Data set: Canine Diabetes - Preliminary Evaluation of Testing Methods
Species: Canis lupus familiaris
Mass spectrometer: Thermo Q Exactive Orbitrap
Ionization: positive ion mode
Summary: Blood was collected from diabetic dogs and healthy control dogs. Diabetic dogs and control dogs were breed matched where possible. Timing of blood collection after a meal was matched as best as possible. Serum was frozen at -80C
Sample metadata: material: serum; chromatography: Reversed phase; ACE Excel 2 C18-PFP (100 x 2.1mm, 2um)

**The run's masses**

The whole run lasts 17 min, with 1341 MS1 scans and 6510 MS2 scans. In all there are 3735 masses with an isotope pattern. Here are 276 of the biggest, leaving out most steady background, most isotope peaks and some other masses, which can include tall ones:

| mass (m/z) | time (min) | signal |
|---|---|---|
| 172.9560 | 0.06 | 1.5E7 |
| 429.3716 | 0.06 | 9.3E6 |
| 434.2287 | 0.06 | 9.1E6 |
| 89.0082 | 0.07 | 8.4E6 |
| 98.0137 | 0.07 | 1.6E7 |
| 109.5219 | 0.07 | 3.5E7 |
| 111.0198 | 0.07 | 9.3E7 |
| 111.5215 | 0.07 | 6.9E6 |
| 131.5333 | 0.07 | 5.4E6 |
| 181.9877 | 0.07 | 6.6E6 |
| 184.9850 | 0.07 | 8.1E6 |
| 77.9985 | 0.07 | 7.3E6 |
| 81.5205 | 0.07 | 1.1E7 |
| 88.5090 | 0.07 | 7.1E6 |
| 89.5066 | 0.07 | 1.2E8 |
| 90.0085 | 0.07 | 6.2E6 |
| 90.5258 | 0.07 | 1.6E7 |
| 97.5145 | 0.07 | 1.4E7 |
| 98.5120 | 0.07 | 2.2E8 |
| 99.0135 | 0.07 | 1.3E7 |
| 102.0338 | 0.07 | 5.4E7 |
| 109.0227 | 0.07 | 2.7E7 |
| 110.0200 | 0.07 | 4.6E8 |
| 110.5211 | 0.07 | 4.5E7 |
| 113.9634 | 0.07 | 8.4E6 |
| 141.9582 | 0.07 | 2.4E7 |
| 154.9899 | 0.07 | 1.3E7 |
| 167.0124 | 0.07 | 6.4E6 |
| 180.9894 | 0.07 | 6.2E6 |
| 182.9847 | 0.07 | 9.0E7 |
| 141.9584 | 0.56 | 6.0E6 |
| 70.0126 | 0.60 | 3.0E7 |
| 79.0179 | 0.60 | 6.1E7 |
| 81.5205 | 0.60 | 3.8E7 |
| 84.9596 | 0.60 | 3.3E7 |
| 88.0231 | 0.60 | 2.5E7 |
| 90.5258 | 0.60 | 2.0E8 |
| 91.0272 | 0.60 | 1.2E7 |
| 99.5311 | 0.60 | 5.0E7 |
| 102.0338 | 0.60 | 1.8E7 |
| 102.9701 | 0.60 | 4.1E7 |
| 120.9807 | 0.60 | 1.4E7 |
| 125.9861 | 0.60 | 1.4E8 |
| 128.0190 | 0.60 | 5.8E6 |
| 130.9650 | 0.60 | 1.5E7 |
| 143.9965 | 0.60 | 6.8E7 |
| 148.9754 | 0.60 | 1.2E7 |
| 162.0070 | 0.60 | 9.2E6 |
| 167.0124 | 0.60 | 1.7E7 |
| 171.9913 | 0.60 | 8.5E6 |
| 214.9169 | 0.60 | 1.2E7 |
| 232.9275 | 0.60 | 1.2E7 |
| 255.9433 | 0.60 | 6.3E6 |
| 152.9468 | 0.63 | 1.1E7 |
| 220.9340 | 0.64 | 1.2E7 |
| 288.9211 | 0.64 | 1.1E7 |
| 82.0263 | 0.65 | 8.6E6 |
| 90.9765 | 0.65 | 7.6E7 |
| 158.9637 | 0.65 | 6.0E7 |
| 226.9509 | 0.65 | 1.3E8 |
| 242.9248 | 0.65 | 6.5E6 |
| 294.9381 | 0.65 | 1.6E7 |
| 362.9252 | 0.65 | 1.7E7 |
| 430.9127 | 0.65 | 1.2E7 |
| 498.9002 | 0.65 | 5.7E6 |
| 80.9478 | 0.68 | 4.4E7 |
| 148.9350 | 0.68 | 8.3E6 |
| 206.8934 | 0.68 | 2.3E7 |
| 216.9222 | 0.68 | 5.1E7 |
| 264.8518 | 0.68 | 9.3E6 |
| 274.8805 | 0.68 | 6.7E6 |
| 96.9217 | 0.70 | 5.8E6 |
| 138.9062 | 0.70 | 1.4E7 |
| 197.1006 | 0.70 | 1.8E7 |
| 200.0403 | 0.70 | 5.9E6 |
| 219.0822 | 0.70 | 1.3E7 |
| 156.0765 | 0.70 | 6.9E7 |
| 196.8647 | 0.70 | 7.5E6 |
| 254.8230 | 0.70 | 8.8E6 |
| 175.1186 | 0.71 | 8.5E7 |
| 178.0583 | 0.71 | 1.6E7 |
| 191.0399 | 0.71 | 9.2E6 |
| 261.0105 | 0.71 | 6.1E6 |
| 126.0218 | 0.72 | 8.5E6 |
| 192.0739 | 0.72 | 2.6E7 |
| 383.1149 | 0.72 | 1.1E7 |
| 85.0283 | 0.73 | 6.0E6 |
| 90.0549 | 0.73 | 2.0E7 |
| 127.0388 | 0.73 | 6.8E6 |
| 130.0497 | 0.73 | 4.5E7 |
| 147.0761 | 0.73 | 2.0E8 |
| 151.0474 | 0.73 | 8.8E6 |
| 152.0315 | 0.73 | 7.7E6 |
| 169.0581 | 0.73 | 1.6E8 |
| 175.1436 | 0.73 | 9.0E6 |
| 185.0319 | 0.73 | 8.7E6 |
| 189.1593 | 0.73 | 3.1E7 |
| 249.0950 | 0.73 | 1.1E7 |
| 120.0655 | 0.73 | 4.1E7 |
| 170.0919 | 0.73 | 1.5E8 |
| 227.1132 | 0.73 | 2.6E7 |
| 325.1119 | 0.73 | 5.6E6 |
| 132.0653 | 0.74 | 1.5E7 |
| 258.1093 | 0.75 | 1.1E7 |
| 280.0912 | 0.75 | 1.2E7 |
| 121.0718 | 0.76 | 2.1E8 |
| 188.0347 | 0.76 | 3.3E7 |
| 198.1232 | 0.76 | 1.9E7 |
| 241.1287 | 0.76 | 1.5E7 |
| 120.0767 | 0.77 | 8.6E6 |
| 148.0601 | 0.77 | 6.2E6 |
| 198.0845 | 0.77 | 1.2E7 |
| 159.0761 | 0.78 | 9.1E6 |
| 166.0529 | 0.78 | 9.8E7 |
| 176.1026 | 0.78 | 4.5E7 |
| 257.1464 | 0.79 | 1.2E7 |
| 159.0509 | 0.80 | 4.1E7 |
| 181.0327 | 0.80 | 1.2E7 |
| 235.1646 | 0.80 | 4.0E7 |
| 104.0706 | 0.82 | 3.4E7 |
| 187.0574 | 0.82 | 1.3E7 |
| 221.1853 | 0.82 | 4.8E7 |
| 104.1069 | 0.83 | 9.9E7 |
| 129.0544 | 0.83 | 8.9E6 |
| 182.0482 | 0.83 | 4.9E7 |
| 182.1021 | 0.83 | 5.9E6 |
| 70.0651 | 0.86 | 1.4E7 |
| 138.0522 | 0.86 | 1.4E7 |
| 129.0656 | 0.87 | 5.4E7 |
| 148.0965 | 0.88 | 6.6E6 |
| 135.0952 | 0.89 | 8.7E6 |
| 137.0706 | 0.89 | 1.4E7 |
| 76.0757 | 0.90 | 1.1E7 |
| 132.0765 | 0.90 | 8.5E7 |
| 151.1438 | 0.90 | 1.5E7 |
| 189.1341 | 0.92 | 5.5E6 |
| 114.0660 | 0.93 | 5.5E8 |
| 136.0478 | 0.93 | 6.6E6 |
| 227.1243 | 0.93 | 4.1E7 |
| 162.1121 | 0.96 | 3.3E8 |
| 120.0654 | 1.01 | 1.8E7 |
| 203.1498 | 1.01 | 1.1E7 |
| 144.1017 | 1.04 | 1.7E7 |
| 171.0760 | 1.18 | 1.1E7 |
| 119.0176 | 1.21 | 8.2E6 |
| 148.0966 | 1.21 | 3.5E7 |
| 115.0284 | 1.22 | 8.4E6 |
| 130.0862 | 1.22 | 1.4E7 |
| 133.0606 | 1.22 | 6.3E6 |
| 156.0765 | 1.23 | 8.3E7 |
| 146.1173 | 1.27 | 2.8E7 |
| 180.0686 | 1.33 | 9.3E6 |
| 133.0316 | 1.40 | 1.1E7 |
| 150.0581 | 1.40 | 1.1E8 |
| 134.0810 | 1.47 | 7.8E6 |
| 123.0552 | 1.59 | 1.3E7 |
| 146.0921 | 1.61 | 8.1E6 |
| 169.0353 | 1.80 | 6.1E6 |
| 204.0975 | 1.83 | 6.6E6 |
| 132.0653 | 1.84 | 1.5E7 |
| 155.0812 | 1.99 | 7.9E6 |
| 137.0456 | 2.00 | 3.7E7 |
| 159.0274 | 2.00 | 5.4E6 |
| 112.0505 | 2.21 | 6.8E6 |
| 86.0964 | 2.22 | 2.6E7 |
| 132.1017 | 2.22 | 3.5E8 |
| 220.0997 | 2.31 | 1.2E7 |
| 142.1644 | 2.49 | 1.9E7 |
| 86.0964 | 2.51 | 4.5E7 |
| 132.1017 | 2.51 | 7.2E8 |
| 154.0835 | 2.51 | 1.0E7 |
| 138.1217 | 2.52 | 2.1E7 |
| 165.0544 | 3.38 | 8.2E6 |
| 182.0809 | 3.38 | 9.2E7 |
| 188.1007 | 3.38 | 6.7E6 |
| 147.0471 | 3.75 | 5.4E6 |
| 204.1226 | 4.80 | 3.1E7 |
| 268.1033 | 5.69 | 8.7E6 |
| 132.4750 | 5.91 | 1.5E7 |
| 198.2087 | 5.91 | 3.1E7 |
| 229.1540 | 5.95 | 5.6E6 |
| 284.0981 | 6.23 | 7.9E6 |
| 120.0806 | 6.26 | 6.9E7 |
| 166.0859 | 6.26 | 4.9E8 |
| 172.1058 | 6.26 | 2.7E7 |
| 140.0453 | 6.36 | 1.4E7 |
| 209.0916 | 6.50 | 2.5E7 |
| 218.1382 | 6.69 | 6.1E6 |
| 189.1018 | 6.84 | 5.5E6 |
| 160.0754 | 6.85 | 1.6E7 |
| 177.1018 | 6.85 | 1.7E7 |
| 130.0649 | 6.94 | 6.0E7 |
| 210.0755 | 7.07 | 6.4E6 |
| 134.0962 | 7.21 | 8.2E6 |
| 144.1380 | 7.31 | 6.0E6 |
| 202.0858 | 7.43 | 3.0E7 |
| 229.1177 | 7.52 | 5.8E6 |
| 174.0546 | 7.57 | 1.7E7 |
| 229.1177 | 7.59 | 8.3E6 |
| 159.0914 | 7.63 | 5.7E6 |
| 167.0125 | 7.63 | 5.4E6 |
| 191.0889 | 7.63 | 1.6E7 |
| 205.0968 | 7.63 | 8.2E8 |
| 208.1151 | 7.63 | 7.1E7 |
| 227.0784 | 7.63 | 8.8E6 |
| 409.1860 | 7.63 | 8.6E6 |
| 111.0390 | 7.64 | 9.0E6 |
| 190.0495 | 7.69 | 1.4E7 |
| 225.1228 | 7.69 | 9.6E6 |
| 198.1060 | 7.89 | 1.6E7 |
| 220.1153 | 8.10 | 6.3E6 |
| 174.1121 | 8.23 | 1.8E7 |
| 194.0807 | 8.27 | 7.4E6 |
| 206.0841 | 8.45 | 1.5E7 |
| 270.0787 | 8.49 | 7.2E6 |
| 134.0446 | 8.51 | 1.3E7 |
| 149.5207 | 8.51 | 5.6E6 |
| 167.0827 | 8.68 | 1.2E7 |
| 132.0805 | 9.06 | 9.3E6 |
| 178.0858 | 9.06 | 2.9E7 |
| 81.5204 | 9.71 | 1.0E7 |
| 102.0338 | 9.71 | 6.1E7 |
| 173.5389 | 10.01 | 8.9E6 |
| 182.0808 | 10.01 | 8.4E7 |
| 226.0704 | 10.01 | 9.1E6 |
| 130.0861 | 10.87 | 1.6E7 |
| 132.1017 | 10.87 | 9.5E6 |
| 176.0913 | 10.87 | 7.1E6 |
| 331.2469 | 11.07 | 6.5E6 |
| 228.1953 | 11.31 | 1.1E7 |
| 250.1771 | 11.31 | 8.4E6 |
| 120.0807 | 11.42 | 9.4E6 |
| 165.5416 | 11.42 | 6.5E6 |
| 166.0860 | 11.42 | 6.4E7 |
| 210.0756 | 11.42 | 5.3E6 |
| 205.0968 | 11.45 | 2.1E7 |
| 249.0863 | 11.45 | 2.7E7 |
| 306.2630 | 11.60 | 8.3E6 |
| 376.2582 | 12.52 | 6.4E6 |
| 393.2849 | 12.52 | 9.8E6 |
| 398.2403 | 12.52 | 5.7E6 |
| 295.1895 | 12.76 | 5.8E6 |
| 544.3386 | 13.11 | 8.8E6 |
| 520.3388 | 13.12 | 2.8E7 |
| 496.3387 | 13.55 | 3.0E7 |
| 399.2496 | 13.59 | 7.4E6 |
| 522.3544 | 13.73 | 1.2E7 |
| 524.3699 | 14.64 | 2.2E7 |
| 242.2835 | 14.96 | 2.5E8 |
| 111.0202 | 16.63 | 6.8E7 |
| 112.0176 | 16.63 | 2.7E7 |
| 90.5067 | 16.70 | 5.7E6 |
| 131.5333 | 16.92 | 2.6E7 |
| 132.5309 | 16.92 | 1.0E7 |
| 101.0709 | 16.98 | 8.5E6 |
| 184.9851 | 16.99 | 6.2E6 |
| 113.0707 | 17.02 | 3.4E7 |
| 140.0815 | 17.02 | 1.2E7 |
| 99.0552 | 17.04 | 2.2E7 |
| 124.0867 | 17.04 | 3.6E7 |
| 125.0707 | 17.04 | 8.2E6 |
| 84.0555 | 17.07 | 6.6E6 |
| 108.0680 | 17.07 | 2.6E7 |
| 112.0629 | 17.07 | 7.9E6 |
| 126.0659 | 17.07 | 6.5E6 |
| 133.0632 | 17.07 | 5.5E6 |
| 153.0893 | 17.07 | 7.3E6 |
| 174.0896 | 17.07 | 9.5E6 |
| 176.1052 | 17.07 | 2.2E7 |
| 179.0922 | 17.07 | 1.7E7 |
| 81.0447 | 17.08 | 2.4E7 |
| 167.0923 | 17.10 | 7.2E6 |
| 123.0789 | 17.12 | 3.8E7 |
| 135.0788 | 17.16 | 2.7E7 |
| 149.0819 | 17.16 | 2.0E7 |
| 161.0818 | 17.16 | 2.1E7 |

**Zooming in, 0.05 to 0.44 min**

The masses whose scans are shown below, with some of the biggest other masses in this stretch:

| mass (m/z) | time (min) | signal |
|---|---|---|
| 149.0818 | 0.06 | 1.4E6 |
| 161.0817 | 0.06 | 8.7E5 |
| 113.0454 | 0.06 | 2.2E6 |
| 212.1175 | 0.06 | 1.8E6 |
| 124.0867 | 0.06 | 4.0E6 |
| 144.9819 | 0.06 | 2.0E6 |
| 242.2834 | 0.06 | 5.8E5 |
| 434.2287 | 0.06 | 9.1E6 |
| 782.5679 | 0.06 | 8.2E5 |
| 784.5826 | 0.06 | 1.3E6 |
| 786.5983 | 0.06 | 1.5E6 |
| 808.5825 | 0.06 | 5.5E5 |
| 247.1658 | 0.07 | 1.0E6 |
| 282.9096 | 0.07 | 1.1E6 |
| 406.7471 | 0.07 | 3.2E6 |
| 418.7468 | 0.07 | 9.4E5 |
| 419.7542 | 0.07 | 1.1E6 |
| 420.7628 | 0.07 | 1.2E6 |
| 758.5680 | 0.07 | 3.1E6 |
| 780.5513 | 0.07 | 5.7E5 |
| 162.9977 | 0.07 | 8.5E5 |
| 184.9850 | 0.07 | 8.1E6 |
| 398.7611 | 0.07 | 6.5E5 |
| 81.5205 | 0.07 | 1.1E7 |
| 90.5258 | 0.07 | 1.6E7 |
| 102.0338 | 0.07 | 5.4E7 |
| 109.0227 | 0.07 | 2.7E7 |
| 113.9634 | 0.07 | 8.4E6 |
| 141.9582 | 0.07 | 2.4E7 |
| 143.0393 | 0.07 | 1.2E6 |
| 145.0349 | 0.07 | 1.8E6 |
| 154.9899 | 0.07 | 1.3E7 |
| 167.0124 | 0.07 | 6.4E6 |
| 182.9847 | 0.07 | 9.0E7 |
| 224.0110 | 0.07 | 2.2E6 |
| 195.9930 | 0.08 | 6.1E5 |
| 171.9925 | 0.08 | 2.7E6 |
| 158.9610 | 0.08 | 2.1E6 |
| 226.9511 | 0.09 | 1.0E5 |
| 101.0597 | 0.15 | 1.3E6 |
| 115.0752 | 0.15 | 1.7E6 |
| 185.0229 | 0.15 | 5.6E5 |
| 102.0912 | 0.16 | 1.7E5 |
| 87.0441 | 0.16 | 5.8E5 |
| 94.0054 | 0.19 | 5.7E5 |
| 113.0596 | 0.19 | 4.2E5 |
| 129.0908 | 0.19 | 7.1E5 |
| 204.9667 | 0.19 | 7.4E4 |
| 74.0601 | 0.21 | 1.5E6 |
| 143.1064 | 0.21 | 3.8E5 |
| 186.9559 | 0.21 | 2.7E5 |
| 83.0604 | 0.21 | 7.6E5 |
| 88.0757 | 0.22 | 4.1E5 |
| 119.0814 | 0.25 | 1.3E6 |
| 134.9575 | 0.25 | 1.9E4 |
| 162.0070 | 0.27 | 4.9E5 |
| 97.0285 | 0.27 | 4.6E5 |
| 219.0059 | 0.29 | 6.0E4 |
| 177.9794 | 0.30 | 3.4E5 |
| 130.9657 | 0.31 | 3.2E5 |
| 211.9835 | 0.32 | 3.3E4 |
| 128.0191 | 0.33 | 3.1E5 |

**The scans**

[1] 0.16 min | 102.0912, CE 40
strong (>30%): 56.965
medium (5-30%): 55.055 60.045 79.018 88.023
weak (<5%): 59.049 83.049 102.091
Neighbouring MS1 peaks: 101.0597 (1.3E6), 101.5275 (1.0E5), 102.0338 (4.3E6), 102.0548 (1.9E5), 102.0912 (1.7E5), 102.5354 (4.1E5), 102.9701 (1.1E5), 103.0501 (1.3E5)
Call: Tentative composition C5H12NO+. Some main peaks are unassigned, so the spectrum may be mixed. The spectrum may be mixed.

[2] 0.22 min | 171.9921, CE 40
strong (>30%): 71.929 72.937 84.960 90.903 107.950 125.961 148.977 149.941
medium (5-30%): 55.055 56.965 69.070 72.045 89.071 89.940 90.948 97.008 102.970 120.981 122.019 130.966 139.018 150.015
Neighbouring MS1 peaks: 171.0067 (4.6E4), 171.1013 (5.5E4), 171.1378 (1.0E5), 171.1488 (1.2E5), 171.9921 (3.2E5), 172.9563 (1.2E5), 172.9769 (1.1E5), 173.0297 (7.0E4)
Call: Reads as inorganic or metal-containing ion.

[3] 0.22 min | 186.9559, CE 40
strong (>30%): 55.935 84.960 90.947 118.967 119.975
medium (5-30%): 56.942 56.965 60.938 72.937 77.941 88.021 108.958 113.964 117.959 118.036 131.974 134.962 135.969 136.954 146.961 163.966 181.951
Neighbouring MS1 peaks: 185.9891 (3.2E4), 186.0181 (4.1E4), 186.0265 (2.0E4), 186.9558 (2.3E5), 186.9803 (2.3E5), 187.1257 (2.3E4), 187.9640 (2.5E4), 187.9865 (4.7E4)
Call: Reads as inorganic or metal-containing ion. The spectrum may be mixed.

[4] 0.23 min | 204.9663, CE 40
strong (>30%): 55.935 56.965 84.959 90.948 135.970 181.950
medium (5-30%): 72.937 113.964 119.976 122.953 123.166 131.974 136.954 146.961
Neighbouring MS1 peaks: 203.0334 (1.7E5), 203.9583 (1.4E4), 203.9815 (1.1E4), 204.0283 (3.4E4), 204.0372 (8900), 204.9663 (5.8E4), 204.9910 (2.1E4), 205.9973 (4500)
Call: Reads as inorganic or metal-containing ion.

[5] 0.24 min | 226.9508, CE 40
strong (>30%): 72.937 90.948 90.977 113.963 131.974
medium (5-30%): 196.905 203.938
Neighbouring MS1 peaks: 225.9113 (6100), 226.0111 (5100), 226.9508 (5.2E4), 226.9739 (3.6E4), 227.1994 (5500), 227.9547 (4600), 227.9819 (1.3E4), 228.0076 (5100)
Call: Reads as salt cluster ion.

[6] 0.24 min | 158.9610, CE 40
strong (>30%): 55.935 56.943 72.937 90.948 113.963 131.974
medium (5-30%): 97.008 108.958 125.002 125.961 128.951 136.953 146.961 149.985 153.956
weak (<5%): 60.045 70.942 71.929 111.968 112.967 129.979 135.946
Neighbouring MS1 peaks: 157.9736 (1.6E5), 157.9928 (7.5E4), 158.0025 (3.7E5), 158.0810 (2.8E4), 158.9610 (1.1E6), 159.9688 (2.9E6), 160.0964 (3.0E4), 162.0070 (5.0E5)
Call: Reads as inorganic or metal-containing ion.

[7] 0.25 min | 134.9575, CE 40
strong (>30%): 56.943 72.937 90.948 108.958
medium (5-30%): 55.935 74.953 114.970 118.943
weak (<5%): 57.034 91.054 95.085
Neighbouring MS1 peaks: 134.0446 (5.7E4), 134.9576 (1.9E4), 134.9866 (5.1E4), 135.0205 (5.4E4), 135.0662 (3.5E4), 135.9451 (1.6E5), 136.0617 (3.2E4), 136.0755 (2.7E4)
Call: Reads as inorganic or metal-containing ion. The spectrum may be mixed.

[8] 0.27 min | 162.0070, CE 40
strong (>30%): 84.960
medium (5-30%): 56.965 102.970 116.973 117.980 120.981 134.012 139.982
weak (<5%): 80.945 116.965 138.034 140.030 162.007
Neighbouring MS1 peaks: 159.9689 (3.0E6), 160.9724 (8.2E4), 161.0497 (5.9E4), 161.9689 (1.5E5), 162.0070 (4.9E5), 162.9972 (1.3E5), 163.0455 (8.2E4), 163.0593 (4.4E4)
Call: Reads as metal adduct ion.

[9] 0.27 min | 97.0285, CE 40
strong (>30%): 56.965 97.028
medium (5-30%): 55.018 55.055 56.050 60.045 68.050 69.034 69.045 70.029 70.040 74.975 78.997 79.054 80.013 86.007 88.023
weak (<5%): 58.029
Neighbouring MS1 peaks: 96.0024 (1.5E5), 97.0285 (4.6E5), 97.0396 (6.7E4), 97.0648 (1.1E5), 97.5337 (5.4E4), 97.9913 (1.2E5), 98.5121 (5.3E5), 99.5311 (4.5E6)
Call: Tentative composition C5H5O2+. The call may need more than this one scan. The spectrum may be mixed.

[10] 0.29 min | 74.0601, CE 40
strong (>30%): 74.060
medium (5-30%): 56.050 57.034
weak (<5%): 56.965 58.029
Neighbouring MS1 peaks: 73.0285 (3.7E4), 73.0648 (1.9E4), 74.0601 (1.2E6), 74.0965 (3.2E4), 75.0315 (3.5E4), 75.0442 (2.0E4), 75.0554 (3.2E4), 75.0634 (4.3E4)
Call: C3H8NO+; most likely C3H7NO as [M+H]+. No structure assigned.
Structure candidates for C3H7NO [M+H]+, most likely first: Aminoacetone, CC(=O)CN 43% | Propanamide, CCC(N)=O 4% | 3-Aminopropanal, NCCC=O 3% | none of these 50%
Fragment ions: 56.050 C3H6N+ (H2O lost) | 57.034 C3H5O+ (NH3 lost) | 58.029 C2H4NO+ (CH4 lost) | 74.060 precursor

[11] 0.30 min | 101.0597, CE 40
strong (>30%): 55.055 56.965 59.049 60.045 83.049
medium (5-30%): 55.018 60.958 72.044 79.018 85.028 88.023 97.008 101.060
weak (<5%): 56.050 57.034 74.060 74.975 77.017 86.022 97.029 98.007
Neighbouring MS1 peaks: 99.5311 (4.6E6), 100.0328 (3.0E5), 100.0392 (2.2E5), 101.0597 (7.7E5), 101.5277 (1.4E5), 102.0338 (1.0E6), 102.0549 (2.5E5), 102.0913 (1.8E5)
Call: C5H9O2+; most likely C5H8O2 as [M+H]+. No structure assigned. Some main peaks are unassigned, so the spectrum may be mixed.

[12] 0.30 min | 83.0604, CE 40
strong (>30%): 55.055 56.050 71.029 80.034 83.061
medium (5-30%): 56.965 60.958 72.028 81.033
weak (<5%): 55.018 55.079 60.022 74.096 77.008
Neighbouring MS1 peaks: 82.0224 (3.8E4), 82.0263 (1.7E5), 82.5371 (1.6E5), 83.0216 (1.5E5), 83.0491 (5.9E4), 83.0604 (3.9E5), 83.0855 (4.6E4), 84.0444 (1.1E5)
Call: C4H7N2+; most likely C4H6N2 as [M+H]+. No structure assigned. The spectrum may be mixed.

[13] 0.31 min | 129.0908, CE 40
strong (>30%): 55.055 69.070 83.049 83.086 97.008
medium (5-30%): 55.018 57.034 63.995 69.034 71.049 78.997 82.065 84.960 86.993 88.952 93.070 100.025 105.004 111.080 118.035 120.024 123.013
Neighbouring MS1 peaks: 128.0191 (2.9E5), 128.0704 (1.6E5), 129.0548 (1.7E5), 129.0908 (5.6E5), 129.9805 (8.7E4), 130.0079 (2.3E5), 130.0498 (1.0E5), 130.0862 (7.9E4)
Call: C7H13O2+; most likely C7H12O2 as [M+H]+. No structure assigned.
Fragment ions: 55.018 C3H3O+ (C4H10O lost) | 55.055 C4H7+ (C3H6O2 lost) | 57.034 C3H5O+ (C4H8O lost) | 69.034 C4H5O+ (C3H8O lost) | 69.070 C5H9+ (C2H4O2 lost) | 71.049 C4H7O+ (C3H6O lost) | 83.049 C5H7O+ (C2H6O lost) | 83.086 C6H11+ (CH2O2 lost) | 93.070 C7H9+ (2 H2O lost) | 111.080 C7H11O+ (H2O lost)

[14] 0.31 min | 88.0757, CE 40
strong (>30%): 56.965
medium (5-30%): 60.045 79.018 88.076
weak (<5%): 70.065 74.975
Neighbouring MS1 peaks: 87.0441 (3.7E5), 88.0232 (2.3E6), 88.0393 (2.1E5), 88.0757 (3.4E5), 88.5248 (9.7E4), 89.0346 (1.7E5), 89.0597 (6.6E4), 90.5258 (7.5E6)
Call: C4H10NO+; most likely C4H9NO as [M+H]+. No structure assigned. Some main peaks are unassigned, so the spectrum may be mixed. The spectrum may be mixed.

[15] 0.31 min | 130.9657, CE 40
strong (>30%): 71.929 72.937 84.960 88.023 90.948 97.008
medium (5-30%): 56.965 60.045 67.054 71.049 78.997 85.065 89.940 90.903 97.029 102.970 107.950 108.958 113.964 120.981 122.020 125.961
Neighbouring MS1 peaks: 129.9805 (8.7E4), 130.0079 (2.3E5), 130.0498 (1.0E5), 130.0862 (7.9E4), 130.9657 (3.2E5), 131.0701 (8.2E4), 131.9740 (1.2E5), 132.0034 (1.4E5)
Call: Reads as inorganic or metal-containing ion.

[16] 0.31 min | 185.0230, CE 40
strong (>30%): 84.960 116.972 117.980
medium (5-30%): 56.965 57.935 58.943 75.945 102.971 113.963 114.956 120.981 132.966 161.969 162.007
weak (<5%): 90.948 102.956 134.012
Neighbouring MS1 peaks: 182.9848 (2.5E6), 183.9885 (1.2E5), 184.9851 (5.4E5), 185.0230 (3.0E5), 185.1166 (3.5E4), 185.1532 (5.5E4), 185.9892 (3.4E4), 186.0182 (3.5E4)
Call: Reads as inorganic or metal-containing ion. The spectrum may be mixed.

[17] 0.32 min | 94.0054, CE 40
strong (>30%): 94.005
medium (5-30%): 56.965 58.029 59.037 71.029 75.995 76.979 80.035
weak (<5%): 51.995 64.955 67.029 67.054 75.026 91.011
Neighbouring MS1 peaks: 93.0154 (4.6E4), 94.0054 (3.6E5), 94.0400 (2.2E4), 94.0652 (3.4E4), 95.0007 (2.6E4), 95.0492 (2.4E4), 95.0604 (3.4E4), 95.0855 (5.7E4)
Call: Likely Chloroacetamide, NC(=O)CCl (C2H4ClNO, [M+H]+).
Structure candidates for C2H4ClNO [M+H]+, most likely first: Chloroacetamide, NC(=O)CCl 77% | none of these 23%
Fragment ions: 58.029 C2H4NO+ (HCl lost) | 75.995 C2H3ClN+ (H2O lost) | 76.979 C2H2ClO+ (NH3 lost) | 94.005 precursor

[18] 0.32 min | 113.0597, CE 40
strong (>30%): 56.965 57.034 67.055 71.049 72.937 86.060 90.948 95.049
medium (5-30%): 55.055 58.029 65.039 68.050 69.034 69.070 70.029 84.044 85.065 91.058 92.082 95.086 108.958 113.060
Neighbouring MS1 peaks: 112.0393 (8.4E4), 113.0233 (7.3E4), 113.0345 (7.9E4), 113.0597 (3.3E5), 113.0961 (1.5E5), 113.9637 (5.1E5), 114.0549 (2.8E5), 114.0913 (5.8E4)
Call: C6H9O2+; most likely C6H8O2 as [M+H]+. No structure assigned. The spectrum may be mixed.

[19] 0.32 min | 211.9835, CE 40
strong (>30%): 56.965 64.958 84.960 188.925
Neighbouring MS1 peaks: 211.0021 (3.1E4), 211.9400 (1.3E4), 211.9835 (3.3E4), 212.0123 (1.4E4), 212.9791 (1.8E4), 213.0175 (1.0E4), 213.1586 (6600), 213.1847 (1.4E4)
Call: Reads as inorganic or metal-containing ion.

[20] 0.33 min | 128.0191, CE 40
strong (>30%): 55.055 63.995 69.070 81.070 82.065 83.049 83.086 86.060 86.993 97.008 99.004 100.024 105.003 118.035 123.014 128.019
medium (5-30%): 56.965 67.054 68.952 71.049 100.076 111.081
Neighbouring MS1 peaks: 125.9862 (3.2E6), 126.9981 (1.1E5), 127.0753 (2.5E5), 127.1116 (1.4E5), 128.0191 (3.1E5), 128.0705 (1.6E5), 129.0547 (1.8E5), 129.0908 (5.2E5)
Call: Likely magnesium adduct ion: MgC3H6NO3+. This scan alone may not settle the call. The spectrum may be mixed.

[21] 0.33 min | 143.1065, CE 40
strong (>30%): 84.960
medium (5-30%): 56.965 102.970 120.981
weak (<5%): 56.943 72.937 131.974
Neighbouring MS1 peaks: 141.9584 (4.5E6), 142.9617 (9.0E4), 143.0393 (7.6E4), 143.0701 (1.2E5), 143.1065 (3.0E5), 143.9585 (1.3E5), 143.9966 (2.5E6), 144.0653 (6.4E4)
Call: Tentative composition C8H15O2+. Some main peaks are unassigned, so the spectrum may be mixed. The spectrum may be mixed.

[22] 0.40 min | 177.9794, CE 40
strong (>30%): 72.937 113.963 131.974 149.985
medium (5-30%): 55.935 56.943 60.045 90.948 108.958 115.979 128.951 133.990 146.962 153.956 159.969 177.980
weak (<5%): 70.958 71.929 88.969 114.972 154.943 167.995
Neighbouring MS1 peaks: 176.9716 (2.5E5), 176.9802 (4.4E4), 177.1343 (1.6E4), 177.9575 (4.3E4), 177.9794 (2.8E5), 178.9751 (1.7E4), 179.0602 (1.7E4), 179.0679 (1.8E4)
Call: Reads as inorganic or metal-containing ion.

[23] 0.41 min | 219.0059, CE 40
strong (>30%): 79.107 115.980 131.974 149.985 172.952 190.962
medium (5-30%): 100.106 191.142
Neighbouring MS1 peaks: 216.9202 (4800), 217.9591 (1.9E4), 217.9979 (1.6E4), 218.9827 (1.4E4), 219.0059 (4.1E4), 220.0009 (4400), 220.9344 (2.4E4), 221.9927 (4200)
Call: Reads as inorganic or metal-containing ion.

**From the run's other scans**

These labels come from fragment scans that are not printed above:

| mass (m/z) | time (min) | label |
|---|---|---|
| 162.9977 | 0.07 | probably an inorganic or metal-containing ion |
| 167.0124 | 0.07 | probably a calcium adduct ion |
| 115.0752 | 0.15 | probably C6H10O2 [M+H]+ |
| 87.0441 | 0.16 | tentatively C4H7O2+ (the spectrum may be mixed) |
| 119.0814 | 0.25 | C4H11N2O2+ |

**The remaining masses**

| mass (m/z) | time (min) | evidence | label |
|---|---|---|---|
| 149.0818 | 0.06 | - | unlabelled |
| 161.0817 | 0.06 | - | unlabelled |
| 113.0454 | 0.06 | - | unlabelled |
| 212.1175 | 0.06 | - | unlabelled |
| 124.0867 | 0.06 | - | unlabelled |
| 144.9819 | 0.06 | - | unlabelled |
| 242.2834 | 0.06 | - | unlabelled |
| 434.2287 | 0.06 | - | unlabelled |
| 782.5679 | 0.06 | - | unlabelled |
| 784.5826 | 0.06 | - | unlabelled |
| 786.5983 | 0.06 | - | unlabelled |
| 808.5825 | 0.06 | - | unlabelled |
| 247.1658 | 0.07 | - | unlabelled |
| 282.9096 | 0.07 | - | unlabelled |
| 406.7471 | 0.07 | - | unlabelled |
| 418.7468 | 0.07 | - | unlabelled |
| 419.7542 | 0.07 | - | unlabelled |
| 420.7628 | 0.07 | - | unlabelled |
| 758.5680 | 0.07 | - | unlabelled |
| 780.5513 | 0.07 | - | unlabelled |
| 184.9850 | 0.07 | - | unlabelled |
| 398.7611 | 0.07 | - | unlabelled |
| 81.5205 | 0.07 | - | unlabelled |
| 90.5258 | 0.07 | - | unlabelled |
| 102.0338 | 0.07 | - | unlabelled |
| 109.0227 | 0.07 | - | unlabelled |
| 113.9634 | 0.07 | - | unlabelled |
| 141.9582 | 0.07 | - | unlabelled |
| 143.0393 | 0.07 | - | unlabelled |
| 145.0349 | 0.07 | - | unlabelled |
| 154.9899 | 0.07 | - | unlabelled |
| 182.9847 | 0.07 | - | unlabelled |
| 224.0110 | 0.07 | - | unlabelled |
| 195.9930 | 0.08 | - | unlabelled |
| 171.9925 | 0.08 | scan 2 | probably an inorganic or metal-containing ion |
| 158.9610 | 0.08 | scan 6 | probably an inorganic or metal-containing ion |
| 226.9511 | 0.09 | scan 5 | probably a salt cluster ion |
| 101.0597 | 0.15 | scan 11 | probably C5H8O2 [M+H]+ (the spectrum may be mixed) |
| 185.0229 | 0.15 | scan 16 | probably an inorganic or metal-containing ion |
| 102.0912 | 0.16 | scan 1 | tentatively C5H12NO+ (the spectrum may be mixed) |
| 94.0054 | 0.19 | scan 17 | likely Chloroacetamide, C2H4ClNO [M+H]+ |
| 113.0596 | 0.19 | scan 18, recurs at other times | probably C6H8O2 [M+H]+ (the spectrum may be mixed) (perhaps background, or a peak's tail) |
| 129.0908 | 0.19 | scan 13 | probably C7H12O2 [M+H]+ |
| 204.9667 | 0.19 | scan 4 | probably an inorganic or metal-containing ion |
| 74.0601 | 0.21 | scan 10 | probably C3H7NO [M+H]+ |
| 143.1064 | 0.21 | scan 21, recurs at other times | tentatively C8H15O2+ (the spectrum may be mixed) (perhaps background, or a peak's tail) |
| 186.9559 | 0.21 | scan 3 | probably an inorganic or metal-containing ion |
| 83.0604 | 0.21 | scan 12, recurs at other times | probably C4H6N2 [M+H]+ (the spectrum may be mixed) (perhaps background, or a peak's tail) |
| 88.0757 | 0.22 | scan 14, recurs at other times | probably C4H9NO [M+H]+ (the spectrum may be mixed) (perhaps background, or a peak's tail) |
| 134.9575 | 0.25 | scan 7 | probably an inorganic or metal-containing ion |
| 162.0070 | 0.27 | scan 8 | probably a metal adduct ion |
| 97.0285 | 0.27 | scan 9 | tentatively C5H5O2+ (the spectrum may be mixed) |
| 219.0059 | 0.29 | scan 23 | probably an inorganic or metal-containing ion |
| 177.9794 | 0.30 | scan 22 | probably an inorganic or metal-containing ion |
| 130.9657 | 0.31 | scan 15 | probably an inorganic or metal-containing ion |
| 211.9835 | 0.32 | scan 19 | probably an inorganic or metal-containing ion |
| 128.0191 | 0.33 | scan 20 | probably a magnesium adduct ion |